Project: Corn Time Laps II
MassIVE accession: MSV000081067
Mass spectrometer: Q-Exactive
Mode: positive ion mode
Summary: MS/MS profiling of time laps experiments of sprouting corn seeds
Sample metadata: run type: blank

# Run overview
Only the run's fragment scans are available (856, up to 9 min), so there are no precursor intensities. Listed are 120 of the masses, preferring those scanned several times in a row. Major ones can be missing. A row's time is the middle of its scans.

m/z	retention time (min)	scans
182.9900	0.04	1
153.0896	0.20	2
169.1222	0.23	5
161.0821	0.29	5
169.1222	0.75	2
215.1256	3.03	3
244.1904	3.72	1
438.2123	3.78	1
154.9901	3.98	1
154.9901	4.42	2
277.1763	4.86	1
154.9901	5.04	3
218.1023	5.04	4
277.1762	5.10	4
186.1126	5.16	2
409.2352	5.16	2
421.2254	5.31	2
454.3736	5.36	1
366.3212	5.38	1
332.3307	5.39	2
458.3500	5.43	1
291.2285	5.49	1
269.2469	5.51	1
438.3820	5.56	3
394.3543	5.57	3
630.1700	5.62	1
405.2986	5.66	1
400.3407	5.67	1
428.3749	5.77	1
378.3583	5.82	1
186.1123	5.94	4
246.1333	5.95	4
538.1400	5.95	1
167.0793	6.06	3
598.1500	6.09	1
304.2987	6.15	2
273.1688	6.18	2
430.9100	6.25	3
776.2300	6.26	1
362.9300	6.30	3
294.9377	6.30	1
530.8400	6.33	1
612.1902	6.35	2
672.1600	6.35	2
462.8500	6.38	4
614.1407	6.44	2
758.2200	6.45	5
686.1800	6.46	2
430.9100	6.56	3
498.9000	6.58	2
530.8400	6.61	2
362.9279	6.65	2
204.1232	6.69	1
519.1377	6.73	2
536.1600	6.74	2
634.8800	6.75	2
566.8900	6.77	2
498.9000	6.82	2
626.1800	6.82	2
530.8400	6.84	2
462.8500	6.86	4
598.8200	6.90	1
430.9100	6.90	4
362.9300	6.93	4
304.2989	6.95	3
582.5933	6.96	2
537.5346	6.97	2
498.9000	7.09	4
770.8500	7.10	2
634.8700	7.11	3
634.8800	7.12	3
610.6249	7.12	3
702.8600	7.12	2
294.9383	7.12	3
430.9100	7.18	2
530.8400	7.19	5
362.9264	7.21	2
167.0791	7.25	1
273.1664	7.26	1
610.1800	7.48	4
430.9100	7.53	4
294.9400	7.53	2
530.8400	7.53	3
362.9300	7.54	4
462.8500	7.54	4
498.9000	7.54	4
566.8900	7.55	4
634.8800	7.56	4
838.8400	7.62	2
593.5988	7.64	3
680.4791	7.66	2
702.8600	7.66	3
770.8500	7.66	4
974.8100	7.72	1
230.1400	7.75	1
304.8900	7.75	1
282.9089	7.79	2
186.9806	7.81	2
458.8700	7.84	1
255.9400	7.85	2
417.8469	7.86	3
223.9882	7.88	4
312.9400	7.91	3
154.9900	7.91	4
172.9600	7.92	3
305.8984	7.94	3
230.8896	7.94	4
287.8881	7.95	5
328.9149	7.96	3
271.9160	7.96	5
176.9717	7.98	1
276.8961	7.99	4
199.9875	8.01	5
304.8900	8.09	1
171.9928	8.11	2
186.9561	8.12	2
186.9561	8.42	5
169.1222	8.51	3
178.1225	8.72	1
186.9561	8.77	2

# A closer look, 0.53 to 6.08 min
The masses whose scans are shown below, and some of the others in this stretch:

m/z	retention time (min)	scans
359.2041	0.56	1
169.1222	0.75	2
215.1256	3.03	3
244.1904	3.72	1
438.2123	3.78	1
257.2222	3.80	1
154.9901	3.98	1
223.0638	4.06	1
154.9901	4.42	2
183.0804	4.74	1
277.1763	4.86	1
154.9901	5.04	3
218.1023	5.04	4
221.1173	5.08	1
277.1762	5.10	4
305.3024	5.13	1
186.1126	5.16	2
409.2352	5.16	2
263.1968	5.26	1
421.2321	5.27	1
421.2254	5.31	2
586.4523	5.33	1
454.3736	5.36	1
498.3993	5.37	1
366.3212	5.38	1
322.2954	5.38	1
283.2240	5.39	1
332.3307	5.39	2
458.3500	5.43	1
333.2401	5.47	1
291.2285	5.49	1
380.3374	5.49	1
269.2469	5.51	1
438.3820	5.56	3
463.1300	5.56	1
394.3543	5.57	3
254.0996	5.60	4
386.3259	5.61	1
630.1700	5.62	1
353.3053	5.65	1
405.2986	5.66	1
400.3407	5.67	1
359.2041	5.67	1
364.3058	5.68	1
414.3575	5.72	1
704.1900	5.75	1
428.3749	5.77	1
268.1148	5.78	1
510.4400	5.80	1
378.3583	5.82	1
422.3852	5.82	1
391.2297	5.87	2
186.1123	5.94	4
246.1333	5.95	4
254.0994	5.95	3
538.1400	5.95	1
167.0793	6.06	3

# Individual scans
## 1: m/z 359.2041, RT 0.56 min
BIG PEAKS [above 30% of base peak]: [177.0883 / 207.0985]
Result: Composition C14H27N6O5+; not identified further. (p = 0.97). Class: Organonitrogen compounds.
Peak formulas, by exact mass:
  m/z 207.0985 C7H15N2O5+
  m/z 177.0883 C7H9N6+

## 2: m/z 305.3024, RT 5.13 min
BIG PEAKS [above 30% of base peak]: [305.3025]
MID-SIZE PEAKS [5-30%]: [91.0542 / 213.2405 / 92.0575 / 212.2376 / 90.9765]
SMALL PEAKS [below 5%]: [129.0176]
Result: Ion C21H38N+, likely [M]+ of C21H38N; structure open. (p = 0.83) Class: Benzene and substituted derivatives. What was isolated is the M+1 isotope of that ion.

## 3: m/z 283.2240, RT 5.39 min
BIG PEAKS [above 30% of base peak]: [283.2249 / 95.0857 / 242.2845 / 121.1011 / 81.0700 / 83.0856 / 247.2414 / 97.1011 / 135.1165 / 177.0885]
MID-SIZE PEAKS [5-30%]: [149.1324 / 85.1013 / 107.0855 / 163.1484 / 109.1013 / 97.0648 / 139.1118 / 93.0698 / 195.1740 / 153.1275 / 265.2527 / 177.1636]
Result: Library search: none. No formula scored well.

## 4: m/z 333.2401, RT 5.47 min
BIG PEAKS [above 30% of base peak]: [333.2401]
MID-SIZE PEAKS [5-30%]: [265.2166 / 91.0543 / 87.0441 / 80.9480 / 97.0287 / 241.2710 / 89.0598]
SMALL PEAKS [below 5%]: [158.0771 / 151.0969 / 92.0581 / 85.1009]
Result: Ion formula probably C19H34NaO3+. This ion alone may not settle the call. (p = 0.71).
Peak formulas, by exact mass:
  m/z 333.2401 C19H34NaO3+ (precursor)
  m/z 265.2166 C17H29O2+
  m/z 97.0287 C5H5O2+
  m/z 91.0543 C7H7+
  m/z 87.0441 C4H7O2+
  m/z 85.1009 C6H13+

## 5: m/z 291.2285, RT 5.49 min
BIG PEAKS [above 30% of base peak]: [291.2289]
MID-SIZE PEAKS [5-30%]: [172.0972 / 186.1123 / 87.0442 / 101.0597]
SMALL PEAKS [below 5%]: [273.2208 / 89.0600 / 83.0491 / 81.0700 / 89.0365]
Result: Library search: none. No formula scored well.

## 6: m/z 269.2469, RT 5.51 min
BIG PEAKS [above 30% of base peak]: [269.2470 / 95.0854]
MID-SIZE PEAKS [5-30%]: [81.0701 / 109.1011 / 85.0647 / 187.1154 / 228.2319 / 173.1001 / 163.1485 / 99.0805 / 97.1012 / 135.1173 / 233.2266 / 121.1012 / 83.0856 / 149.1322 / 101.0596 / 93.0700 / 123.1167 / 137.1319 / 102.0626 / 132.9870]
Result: Composition C17H33O2+; not identified further. (p = 0.98).
Peak formulas, by exact mass:
  m/z 269.2470 C17H33O2+ (precursor)
  m/z 233.2266 C17H29+
  m/z 137.1319 C10H17+
  m/z 135.1173 C10H15+
  m/z 123.1167 C9H15+
  m/z 121.1012 C9H13+
  m/z 109.1011 C8H13+
  m/z 101.0596 C5H9O2+
  m/z 99.0805 C6H11O+
  m/z 97.1012 C7H13+
  m/z 95.0854 C7H11+
  m/z 93.0700 C7H9+
  m/z 85.0647 C5H9O+
  m/z 83.0856 C6H11+
  m/z 81.0701 C6H9+

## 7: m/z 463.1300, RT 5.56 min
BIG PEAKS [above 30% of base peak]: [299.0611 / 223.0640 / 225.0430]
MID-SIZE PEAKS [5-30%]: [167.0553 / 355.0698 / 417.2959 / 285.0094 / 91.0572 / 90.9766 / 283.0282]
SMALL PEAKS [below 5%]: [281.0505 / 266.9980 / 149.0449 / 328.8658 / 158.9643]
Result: Likely siloxane background ion. (p = 0.99)

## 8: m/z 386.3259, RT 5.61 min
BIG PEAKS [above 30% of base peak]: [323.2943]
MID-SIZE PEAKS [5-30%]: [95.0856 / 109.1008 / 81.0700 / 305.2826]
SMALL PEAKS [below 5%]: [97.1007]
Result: Ion formula probably C22H44NO4+. (p = 0.63).
Peak formulas, by exact mass:
  m/z 323.2943 C21H39O2+
  m/z 305.2826 C21H37O+
  m/z 109.1008 C8H13+
  m/z 97.1007 C7H13+
  m/z 95.0856 C7H11+
  m/z 81.0700 C6H9+

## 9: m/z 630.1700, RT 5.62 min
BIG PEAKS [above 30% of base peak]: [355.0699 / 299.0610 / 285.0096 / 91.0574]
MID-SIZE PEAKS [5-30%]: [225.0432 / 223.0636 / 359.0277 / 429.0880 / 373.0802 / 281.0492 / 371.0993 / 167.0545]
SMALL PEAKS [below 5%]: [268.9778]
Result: Likely siloxane background ion. (p = 0.95)

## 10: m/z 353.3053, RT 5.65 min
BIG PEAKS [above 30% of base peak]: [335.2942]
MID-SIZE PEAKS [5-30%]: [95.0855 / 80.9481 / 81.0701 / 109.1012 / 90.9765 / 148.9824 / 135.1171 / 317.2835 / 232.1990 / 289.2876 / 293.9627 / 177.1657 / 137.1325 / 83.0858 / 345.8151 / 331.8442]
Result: Composition C22H41O3+; not identified further. (p = 0.99).
Peak formulas, by exact mass:
  m/z 335.2942 C22H39O2+
  m/z 317.2835 C22H37O+
  m/z 289.2876 C21H37+
  m/z 137.1325 C10H17+
  m/z 135.1171 C10H15+
  m/z 109.1012 C8H13+
  m/z 95.0855 C7H11+
  m/z 83.0858 C6H11+
  m/z 81.0701 C6H9+

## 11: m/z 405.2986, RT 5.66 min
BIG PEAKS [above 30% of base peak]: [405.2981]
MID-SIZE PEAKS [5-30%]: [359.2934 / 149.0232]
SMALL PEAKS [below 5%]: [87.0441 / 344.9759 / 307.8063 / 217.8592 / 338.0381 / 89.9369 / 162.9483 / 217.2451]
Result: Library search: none. Formula candidates: C25H41O4+ 0.74. Top candidate: [M+H]+ of C25H40O4. Assuming C25H41O4+: fragment formulas: 359.2934 C24H39O2+, 149.0232 C8H5O3+, 87.0441 C4H7O2+. Losses from the precursor: CH2O2 to 359.2934.

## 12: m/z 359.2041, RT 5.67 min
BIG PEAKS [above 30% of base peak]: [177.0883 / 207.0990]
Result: Composition C14H27N6O5+; not identified further. (p = 0.97). Class: Organonitrogen compounds.
Peak formulas, by exact mass:
  m/z 207.0990 C10H13N3O2+•
  m/z 177.0883 C7H9N6+

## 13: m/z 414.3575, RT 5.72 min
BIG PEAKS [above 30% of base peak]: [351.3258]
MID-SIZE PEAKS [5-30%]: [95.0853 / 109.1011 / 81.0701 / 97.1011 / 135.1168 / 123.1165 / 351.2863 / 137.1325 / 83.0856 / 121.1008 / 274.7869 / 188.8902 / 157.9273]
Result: Ion formula probably C24H48NO4+. (p = 0.88).
Peak formulas, by exact mass:
  m/z 351.3258 C23H43O2+
  m/z 137.1325 C10H17+
  m/z 135.1168 C10H15+
  m/z 123.1165 C9H15+
  m/z 121.1008 C9H13+
  m/z 109.1011 C8H13+
  m/z 97.1011 C7H13+
  m/z 95.0853 C7H11+
  m/z 83.0856 C6H11+
  m/z 81.0701 C6H9+

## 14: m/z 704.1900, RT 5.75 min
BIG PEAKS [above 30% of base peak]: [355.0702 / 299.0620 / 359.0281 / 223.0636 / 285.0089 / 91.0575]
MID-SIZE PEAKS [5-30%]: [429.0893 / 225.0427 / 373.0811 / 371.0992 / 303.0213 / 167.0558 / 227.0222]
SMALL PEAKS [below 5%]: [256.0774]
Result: Likely siloxane background ion. (p = 0.95)

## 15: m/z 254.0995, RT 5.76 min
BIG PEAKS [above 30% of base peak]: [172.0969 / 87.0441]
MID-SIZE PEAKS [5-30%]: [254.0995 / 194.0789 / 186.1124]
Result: [M+Na]+ of C10H17NO5; best candidate, uncertain: 2-[acetyl(2-acetyloxyethyl)amino]ethyl acetate, CC(=O)OCCN(CCOC(C)=O)C(C)=O. (p = 0.65). Class: Carboxylic acids and derivatives.
Candidates for C10H17NO5 [M+Na]+, with the chance of each:
  2-[acetyl(2-acetyloxyethyl)amino]ethyl acetate, CC(=O)OCCN(CCOC(C)=O)C(C)=O: 65%
  none of these: 35%
Peak formulas, by exact mass:
  m/z 254.0995 C10H17NNaO5+ (precursor)
  m/z 194.0789 C8H13NNaO3+
  m/z 186.1124 C9H16NO3+
  m/z 172.0969 C8H14NO3+
  m/z 87.0441 C4H7O2+

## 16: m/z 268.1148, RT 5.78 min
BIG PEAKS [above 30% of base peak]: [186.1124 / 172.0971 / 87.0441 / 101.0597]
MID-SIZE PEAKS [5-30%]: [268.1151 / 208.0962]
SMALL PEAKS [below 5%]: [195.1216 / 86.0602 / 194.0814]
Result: Ion C11H19NNaO5+, likely [M+Na]+ of C11H19NO5; structure open. This ion alone may not settle the call. (p = 0.83).
Peak formulas, by exact mass:
  m/z 268.1151 C11H19NNaO5+ (precursor)
  m/z 208.0962 C11H14NO3+
  m/z 194.0814 C10H12NO3+
  m/z 186.1124 C9H16NO3+
  m/z 172.0971 C8H14NO3+
  m/z 101.0597 C5H9O2+
  m/z 87.0441 C4H7O2+
  m/z 86.0602 C4H8NO+

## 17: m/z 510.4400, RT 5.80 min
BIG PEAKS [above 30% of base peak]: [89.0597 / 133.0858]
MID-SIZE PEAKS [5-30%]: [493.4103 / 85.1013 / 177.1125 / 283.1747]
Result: Ion C27H60NO7+, likely [M+NH4]+ of C27H56O7; structure open. (p = 0.97). Class: Organooxygen compounds.
Candidates for C27H56O7 [M+NH4]+, with the chance of each:
  CCCCCCCCCCCCCCCOCCOCCOCCOCCOCCOCCO: 50%
  none of these: 50%
Peak formulas, by exact mass:
  m/z 493.4103 C27H57O7+
  m/z 283.1747 C12H27O7+
  m/z 85.1013 C6H13+

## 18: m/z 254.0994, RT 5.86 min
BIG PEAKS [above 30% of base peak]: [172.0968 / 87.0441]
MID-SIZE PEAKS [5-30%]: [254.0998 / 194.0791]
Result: [M+Na]+ of C10H17NO5; best candidate, uncertain: 2-[acetyl(2-acetyloxyethyl)amino]ethyl acetate, CC(=O)OCCN(CCOC(C)=O)C(C)=O. (p = 0.65).
Candidates for C10H17NO5 [M+Na]+, with the chance of each:
  2-[acetyl(2-acetyloxyethyl)amino]ethyl acetate, CC(=O)OCCN(CCOC(C)=O)C(C)=O: 65%
  none of these: 35%
Peak formulas, by exact mass:
  m/z 254.0998 C10H17NNaO5+ (precursor)
  m/z 194.0791 C8H13NNaO3+
  m/z 172.0968 C8H14NO3+
  m/z 87.0441 C4H7O2+

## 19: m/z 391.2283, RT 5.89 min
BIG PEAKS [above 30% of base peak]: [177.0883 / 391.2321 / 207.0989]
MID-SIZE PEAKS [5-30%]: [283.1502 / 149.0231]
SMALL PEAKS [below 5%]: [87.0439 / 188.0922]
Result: [M+H]+ of C15H30N6O6, probably Hexa(methoxymethyl)melamine, COCN(COC)c1nc(N(COC)COC)nc(N(COC)COC)n1. (p = 0.78). Class: Organonitrogen compounds.
Candidates for C15H30N6O6 [M+H]+, with the chance of each:
  Hexa(methoxymethyl)melamine, COCN(COC)c1nc(N(COC)COC)nc(N(COC)COC)n1: 78%
  none of these: 22%
Peak formulas, by exact mass:
  m/z 391.2321 C15H31N6O6+ (precursor)
  m/z 207.0989 C8H11N6O+
  m/z 177.0883 C7H9N6+
  m/z 149.0231 C8H5O3+
  m/z 87.0439 C4H7O2+

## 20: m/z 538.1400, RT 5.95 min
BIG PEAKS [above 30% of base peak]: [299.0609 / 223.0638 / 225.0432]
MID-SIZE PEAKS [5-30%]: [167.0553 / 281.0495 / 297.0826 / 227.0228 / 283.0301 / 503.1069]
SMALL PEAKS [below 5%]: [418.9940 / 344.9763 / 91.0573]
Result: Likely siloxane background ion. (p = 0.95)

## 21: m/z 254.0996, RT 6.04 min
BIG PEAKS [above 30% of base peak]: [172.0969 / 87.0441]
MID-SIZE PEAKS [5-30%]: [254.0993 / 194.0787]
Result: [M+Na]+ of C10H17NO5; best candidate, uncertain: 2-[acetyl(2-acetyloxyethyl)amino]ethyl acetate, CC(=O)OCCN(CCOC(C)=O)C(C)=O. (p = 0.65). Class: Carboxylic acids and derivatives.
Candidates for C10H17NO5 [M+Na]+, with the chance of each:
  2-[acetyl(2-acetyloxyethyl)amino]ethyl acetate, CC(=O)OCCN(CCOC(C)=O)C(C)=O: 65%
  none of these: 35%
Peak formulas, by exact mass:
  m/z 254.0993 C10H17NNaO5+ (precursor)
  m/z 194.0787 C8H13NNaO3+
  m/z 172.0969 C8H14NO3+
  m/z 87.0441 C4H7O2+

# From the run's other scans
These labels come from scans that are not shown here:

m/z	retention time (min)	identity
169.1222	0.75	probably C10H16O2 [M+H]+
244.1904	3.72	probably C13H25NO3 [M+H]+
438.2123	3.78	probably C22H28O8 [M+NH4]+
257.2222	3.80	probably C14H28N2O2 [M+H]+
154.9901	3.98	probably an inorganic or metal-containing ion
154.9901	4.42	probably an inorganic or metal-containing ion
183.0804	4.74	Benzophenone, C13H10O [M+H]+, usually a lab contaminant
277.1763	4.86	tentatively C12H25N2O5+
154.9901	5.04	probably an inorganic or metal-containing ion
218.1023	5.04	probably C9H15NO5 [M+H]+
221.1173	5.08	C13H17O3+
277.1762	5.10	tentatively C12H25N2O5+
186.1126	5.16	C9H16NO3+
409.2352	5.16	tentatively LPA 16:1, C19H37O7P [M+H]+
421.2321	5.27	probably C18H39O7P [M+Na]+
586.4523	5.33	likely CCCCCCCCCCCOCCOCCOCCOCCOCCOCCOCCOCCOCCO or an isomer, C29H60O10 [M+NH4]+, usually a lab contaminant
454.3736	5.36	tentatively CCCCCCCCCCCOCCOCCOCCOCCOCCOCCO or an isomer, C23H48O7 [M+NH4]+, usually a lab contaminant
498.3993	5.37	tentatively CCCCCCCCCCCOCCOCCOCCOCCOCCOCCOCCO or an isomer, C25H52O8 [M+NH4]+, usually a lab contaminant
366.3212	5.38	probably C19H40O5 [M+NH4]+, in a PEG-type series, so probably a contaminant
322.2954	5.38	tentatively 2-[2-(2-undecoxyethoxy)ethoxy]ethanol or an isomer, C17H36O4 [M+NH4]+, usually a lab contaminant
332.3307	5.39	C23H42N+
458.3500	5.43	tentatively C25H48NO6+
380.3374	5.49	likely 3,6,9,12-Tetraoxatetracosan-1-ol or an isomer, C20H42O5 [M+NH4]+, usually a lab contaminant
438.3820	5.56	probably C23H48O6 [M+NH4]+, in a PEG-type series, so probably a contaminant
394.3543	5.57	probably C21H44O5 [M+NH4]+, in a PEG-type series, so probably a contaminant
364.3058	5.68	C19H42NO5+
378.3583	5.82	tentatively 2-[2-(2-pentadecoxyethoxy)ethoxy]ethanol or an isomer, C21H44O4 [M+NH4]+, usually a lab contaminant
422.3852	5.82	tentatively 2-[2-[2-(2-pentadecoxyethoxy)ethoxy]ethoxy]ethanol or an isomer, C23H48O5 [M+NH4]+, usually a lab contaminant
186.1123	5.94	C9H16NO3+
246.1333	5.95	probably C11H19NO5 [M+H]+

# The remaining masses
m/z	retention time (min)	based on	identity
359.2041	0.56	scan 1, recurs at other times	C14H27N6O5+ (perhaps background, or a peak's tail)
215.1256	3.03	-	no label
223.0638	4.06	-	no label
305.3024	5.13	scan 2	perhaps an isotope peak of C21H38N+
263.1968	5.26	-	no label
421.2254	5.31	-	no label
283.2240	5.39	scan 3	no label
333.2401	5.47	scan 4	tentatively C19H34NaO3+
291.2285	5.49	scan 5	no label
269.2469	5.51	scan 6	C17H33O2+
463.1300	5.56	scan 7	probably a siloxane background ion
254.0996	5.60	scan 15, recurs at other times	tentatively 2-[acetyl(2-acetyloxyethyl)amino]ethyl acetate, C10H17NO5 [M+Na]+, usually a lab contaminant (perhaps background, or a peak's tail)
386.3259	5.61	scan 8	tentatively C22H44NO4+
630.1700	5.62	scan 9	probably a siloxane background ion
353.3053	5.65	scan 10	C22H41O3+
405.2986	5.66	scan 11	no label
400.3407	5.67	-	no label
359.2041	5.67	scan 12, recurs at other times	C14H27N6O5+ (perhaps background, or a peak's tail)
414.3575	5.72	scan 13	tentatively C24H48NO4+
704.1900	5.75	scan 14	probably a siloxane background ion
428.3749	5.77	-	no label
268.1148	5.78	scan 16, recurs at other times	probably C11H19NO5 [M+Na]+ (perhaps background, or a peak's tail)
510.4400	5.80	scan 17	probably C27H56O7 [M+NH4]+
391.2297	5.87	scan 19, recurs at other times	likely Hexa(methoxymethyl)melamine, C15H30N6O6 [M+H]+, usually a lab contaminant (perhaps background, or a peak's tail)
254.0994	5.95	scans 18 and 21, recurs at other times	tentatively 2-[acetyl(2-acetyloxyethyl)amino]ethyl acetate, C10H17NO5 [M+Na]+, usually a lab contaminant (perhaps background, or a peak's tail)
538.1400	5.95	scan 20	probably a siloxane background ion
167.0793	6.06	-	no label